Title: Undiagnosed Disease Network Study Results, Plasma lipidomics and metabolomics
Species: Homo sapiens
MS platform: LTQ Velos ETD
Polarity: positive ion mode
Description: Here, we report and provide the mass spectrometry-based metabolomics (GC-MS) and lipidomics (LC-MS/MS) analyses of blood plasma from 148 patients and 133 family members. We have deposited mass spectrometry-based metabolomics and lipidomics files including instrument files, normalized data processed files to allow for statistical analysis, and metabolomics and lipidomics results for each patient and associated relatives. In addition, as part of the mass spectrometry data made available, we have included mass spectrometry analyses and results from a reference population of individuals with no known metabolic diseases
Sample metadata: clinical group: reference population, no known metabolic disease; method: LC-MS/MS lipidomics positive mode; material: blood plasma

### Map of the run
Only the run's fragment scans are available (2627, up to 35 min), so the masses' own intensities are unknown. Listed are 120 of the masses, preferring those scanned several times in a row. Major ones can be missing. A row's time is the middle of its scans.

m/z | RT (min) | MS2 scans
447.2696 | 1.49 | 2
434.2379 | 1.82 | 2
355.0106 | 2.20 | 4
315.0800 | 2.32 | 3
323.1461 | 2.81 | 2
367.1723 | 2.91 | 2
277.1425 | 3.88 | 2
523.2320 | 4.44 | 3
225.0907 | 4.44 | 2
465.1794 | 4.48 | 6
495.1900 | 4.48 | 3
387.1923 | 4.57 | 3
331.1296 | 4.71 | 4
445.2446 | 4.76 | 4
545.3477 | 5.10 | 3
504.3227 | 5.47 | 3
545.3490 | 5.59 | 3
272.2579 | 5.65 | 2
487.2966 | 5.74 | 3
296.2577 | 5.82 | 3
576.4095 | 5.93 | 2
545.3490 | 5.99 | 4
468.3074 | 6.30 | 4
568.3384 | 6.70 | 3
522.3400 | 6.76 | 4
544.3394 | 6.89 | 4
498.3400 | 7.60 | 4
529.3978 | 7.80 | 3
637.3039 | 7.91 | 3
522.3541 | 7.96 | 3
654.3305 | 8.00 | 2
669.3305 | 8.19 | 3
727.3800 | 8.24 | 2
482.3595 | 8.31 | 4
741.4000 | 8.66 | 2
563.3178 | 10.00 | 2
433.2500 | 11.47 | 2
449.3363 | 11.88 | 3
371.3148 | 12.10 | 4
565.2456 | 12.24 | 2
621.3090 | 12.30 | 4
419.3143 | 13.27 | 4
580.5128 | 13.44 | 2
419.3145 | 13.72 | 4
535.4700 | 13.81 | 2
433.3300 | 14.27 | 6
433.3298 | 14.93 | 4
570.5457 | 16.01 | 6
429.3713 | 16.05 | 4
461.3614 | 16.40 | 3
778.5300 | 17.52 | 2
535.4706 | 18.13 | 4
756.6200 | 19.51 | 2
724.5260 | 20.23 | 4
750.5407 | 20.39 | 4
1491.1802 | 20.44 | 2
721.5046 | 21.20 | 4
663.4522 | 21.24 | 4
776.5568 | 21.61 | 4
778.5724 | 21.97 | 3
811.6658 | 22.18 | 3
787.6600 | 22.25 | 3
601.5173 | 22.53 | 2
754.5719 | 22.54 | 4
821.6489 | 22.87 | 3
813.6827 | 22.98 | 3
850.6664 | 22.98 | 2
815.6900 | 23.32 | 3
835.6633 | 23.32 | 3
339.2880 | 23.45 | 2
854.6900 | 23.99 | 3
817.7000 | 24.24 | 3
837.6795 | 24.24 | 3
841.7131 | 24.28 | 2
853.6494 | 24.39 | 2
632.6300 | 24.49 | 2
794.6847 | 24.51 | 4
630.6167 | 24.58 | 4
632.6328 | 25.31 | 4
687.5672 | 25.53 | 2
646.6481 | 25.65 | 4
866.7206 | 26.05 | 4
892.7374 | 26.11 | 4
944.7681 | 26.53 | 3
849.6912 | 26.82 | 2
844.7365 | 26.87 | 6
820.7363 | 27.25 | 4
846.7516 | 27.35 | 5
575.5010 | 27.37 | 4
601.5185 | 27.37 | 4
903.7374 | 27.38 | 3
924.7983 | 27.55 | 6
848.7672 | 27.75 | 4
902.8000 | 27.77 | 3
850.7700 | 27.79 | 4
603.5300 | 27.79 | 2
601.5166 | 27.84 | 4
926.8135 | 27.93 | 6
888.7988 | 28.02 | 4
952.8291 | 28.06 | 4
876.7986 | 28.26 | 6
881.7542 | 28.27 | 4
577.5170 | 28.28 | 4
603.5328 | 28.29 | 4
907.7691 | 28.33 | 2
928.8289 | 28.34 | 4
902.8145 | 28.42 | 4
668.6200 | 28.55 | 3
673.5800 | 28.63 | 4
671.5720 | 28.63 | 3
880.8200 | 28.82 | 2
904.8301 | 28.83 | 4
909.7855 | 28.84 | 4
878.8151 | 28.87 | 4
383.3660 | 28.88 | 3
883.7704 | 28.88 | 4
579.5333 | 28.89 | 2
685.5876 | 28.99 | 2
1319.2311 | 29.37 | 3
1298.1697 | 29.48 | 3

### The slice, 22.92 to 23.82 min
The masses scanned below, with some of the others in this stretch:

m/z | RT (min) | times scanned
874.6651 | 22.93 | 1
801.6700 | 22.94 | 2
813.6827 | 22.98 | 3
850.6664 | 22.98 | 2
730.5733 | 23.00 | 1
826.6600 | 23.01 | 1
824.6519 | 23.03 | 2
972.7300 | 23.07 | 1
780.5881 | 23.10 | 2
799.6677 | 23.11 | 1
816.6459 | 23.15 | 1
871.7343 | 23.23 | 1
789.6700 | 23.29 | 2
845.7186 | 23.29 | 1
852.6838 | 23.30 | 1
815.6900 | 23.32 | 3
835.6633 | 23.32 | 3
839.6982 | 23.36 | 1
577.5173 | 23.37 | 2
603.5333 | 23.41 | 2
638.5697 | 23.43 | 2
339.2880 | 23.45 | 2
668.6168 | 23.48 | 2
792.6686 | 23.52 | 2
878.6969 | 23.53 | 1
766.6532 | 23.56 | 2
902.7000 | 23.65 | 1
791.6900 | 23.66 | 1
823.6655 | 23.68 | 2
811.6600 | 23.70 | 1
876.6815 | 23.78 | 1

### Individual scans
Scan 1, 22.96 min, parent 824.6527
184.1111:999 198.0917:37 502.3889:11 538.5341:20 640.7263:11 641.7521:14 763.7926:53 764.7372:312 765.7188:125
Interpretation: Likely the lipid PC O-40:4 (C48H90NO7P, [M+H]+). A better scan would help confirm this.
Peak assignments: 184.1111 C13H14N+

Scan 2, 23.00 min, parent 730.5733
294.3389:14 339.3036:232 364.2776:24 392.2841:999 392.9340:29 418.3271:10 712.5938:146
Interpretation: Tentative composition C41H81NO7P+. Class: Glycerophospholipids. A better scan would help confirm this.
Peak assignments: 339.3036 C25H39+

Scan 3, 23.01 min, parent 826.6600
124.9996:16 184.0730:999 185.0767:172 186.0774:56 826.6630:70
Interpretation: Likely the lipid PC O-40:4 (C48H90NO7P, [M+H]+). What was isolated is the M+2 isotope of that ion.

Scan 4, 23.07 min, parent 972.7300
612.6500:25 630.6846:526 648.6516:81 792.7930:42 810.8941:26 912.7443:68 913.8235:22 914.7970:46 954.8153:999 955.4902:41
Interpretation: Composition C54H102NO13+; not identified further. A better scan would help confirm this.

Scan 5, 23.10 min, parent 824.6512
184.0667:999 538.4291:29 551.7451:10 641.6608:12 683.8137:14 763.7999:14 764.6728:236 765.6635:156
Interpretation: Tentative composition C48H91NO7P+. Some main peaks are unassigned, so the spectrum may be mixed.

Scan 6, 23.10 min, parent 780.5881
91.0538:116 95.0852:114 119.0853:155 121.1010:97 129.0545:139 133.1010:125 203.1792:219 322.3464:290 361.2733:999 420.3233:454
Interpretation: Composition C45H83NO7P+; not identified further. Class: Glycerophospholipids.
Peak assignments: 91.0538 C7H7+ | 95.0852 C7H11+ | 119.0853 C9H11+ | 121.1010 C9H13+ | 129.0545 C6H9O3+ | 133.1010 C10H13+ | 203.1792 C15H23+ | 322.3464 C22H44N+ | 361.2733 C23H37O3+ | 420.3233 C22H47NO4P+

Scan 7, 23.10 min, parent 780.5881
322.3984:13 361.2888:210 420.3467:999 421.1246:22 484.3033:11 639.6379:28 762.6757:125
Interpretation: Likely the lipid PE 40:3 (C45H84NO8P, [M+H-H2O]+). A better scan would help confirm this.
Peak assignments: 361.2888 C27H37+ | 420.3467 C26H46NO3+

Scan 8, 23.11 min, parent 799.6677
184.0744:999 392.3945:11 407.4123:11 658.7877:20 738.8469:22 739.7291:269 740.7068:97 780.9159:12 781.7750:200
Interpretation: sphingomyelin; SM 41:2;O2; C46H91N2O6P; [M+H]+. Sum composition; the individual chains are not resolved.

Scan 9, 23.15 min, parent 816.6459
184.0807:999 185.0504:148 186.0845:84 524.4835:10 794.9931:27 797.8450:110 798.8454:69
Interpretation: Tentative composition C46H91NO8P+.

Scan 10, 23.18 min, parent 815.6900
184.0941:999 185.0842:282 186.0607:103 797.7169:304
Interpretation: Tentative composition C47H94N2O6P+. What was isolated is the M+2 isotope of that ion.

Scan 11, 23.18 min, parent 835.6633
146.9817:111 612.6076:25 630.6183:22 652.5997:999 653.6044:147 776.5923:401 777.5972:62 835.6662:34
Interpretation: Lipid SM 42:2;O2 (C47H93N2O6P, [M+Na]+); chains and positions are not fixed.
Peak assignments: 146.9817 C2H5NaO4P+ | 776.5923 C44H84NNaO6P+ | 835.6662 precursor

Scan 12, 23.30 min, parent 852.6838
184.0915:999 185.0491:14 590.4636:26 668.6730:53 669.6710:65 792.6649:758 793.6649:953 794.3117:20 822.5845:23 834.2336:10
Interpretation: Tentative composition C50H95NO7P+. A better scan would help confirm this.

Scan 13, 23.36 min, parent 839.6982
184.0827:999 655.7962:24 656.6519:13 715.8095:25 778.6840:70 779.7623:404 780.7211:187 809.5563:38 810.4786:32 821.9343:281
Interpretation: Tentative composition C49H96N2O6P+. A better scan would help confirm this.

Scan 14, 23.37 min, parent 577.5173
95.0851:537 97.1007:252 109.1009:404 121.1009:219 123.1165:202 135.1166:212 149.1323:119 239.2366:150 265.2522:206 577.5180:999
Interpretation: Composition C37H69O4+; not identified further. Class: Glycerolipids.
Peak assignments: 95.0851 C7H11+ | 97.1007 C7H13+ | 109.1009 C8H13+ | 121.1009 C9H13+ | 123.1165 C9H15+ | 135.1166 C10H15+ | 149.1323 C11H17+ | 239.2366 C16H31O+ | 265.2522 C18H33O+ | 577.5180 precursor

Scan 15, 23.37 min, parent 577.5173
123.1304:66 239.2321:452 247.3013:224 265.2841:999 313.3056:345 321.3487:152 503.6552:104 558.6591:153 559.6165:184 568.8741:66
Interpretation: Composition C37H69O4+; not identified further. A better scan would help confirm this.

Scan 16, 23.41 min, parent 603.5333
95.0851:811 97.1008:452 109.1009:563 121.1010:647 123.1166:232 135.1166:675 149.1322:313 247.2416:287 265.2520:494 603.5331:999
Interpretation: C39H71O4+; most likely C39H72O5 as [M+H-H2O]+. No structure assigned. Class: Glycerolipids.
Peak assignments: 95.0851 C7H11+ | 97.1008 C7H13+ | 109.1009 C8H13+ | 121.1010 C9H13+ | 123.1166 C9H15+ | 135.1166 C10H15+ | 149.1322 C11H17+ | 247.2416 C18H31+ | 265.2520 C18H33O+ | 603.5331 precursor

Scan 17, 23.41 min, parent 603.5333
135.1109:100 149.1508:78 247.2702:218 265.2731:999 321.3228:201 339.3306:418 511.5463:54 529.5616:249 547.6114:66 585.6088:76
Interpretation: Composition C39H71O4+; not identified further. A better scan would help confirm this. Some main peaks are unassigned, so the spectrum may be mixed.

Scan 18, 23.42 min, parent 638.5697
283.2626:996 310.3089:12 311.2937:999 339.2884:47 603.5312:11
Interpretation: C39H76NO5+; most likely C39H72O5 as [M+NH4]+. No structure assigned. Class: Glycerolipids.
Peak assignments: 283.2626 C18H35O2+ | 311.2937 C20H39O2+ | 339.2884 C21H39O3+

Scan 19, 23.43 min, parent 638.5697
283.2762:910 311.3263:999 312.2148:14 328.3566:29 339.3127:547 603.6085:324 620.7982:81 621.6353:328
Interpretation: Tentative composition C39H76NO5+. Some main peaks are unassigned, so the spectrum may be mixed.

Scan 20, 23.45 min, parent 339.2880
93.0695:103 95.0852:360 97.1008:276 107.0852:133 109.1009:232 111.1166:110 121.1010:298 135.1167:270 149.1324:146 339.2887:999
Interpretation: Composition C21H39O3+; not identified further.
Peak assignments: 93.0695 C7H9+ | 95.0852 C7H11+ | 97.1008 C7H13+ | 107.0852 C8H11+ | 109.1009 C8H13+ | 111.1166 C8H15+ | 121.1010 C9H13+ | 135.1167 C10H15+ | 149.1324 C11H17+ | 339.2887 precursor

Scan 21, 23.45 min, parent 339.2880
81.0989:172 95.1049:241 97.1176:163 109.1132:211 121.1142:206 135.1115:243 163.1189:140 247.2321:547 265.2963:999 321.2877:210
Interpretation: Composition C21H39O3+; not identified further. A better scan would help confirm this. Some main peaks are unassigned, so the spectrum may be mixed.

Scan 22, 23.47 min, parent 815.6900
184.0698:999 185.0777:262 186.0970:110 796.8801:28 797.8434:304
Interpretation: Tentative composition C47H94N2O6P+. What was isolated is the M+2 isotope of that ion.

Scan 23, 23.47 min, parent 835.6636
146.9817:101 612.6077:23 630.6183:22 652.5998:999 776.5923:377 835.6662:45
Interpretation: Lipid SM 42:2;O2 (C47H93N2O6P, [M+Na]+); chains and positions are not fixed.
Peak assignments: 146.9817 C2H5NaO4P+ | 776.5923 C44H84NNaO6P+ | 835.6662 precursor

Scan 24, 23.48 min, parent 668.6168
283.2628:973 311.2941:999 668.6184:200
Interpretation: Tentative composition C41H82NO5+.
Peak assignments: 283.2628 C18H35O2+ | 311.2941 C20H39O2+ | 668.6184 precursor

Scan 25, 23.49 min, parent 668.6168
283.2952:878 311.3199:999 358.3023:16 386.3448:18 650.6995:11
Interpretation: Tentative composition C41H82NO5+.

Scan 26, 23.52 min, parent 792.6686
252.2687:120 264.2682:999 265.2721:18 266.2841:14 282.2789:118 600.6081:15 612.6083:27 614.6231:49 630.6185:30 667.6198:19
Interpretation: Likely the lipid HexCer 42:2;O2 (C48H91NO8, [M+H-H2O]+).
Peak assignments: 252.2687 C17H34N+ | 264.2682 C18H34N+ | 282.2789 C18H36NO+ | 614.6231 C42H80NO+

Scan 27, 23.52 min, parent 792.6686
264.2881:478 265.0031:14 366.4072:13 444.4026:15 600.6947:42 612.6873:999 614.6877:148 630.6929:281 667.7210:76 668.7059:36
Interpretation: Tentative composition C48H90NO7+. A better scan would help confirm this. Some main peaks are unassigned, so the spectrum may be mixed.

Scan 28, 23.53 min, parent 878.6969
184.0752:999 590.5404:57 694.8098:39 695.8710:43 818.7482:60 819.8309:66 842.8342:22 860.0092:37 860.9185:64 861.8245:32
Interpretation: Likely the lipid PC O-44:5 (C52H96NO7P, [M+H]+).
Peak assignments: 184.0752 C12H10NO+

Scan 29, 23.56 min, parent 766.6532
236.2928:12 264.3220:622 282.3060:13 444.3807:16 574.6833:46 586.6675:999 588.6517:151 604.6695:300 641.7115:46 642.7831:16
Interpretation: Composition C46H88NO7+; not identified further. A better scan would help confirm this.

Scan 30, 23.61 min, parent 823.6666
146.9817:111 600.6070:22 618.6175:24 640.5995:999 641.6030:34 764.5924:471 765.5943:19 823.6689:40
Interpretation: C46H93N2NaO6P+; most likely C46H93N2O6P as [M+Na]+. No structure assigned. Class: Sphingolipids.
Peak assignments: 146.9817 C2H5NaO4P+ | 764.5924 C43H84NNaO6P+ | 823.6689 precursor

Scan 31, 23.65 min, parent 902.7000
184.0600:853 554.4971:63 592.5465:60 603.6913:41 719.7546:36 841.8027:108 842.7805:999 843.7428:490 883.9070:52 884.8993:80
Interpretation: Tentative composition C54H97NO7P+. A better scan would help confirm this.

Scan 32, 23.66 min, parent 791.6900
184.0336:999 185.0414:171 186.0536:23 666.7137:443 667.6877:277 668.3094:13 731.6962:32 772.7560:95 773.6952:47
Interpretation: Tentative composition C45H94N2O6P+. What was isolated is the M+2 isotope of that ion.

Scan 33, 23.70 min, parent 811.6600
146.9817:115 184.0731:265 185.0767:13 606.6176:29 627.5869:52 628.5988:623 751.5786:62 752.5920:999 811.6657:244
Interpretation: Likely the lipid SM 40:0;O2 (C45H93N2O6P, [M+Na]+).
Peak assignments: 146.9817 C2H5NaO4P+ | 752.5920 C42H84NNaO6P+ | 811.6657 precursor

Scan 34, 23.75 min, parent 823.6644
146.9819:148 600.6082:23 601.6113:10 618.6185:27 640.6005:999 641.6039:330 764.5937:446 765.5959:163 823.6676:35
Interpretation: C46H93N2NaO6P+; most likely C46H93N2O6P as [M+Na]+. No structure assigned. Class: Sphingolipids.
Peak assignments: 146.9819 C2H5NaO4P+ | 764.5937 C43H84NNaO6P+ | 823.6676 precursor

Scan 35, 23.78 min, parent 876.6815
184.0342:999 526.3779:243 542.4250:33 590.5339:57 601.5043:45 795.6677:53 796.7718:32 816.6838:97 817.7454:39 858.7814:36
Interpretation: Tentative composition C52H95NO7P+. A better scan would help confirm this.

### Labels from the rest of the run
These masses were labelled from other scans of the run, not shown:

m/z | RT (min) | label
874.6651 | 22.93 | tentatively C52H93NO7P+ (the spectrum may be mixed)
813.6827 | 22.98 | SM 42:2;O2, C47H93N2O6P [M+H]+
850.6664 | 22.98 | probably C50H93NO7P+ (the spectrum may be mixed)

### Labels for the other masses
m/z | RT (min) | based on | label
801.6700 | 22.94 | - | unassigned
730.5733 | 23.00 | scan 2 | tentatively C41H81NO7P+
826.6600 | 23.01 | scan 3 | perhaps an isotope peak of C48H91NO7P+
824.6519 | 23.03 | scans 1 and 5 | likely PC O-40:4, C48H90NO7P [M+H]+
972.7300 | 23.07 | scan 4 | probably C54H102NO13+
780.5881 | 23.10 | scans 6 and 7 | likely PE 40:3, C45H84NO8P [M+H-H2O]+
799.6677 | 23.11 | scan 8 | SM 41:2;O2, C46H91N2O6P [M+H]+
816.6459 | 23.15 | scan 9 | tentatively C46H91NO8P+
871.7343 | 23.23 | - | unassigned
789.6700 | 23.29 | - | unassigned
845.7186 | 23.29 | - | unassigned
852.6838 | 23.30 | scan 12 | tentatively C50H95NO7P+
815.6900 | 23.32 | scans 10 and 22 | perhaps an isotope peak of C47H94N2O6P+
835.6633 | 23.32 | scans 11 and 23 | SM 42:2;O2, C47H93N2O6P [M+Na]+
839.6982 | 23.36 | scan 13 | tentatively C49H96N2O6P+
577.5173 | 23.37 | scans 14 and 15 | C37H69O4+
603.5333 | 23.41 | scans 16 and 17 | probably C39H72O5 [M+H-H2O]+
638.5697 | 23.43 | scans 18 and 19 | probably C39H72O5 [M+NH4]+
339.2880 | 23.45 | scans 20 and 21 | C21H39O3+
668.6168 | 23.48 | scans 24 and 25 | tentatively C41H82NO5+
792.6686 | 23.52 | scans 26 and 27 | likely HexCer 42:2;O2, C48H91NO8 [M+H-H2O]+
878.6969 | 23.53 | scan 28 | likely PC O-44:5, C52H96NO7P [M+H]+
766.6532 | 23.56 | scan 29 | probably C46H88NO7+
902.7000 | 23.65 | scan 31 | tentatively C54H97NO7P+
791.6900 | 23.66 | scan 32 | perhaps an isotope peak of C45H94N2O6P+
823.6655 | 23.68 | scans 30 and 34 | probably C46H93N2O6P [M+Na]+
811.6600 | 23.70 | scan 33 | likely SM 40:0;O2, C45H93N2O6P [M+Na]+
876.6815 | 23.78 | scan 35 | tentatively C52H95NO7P+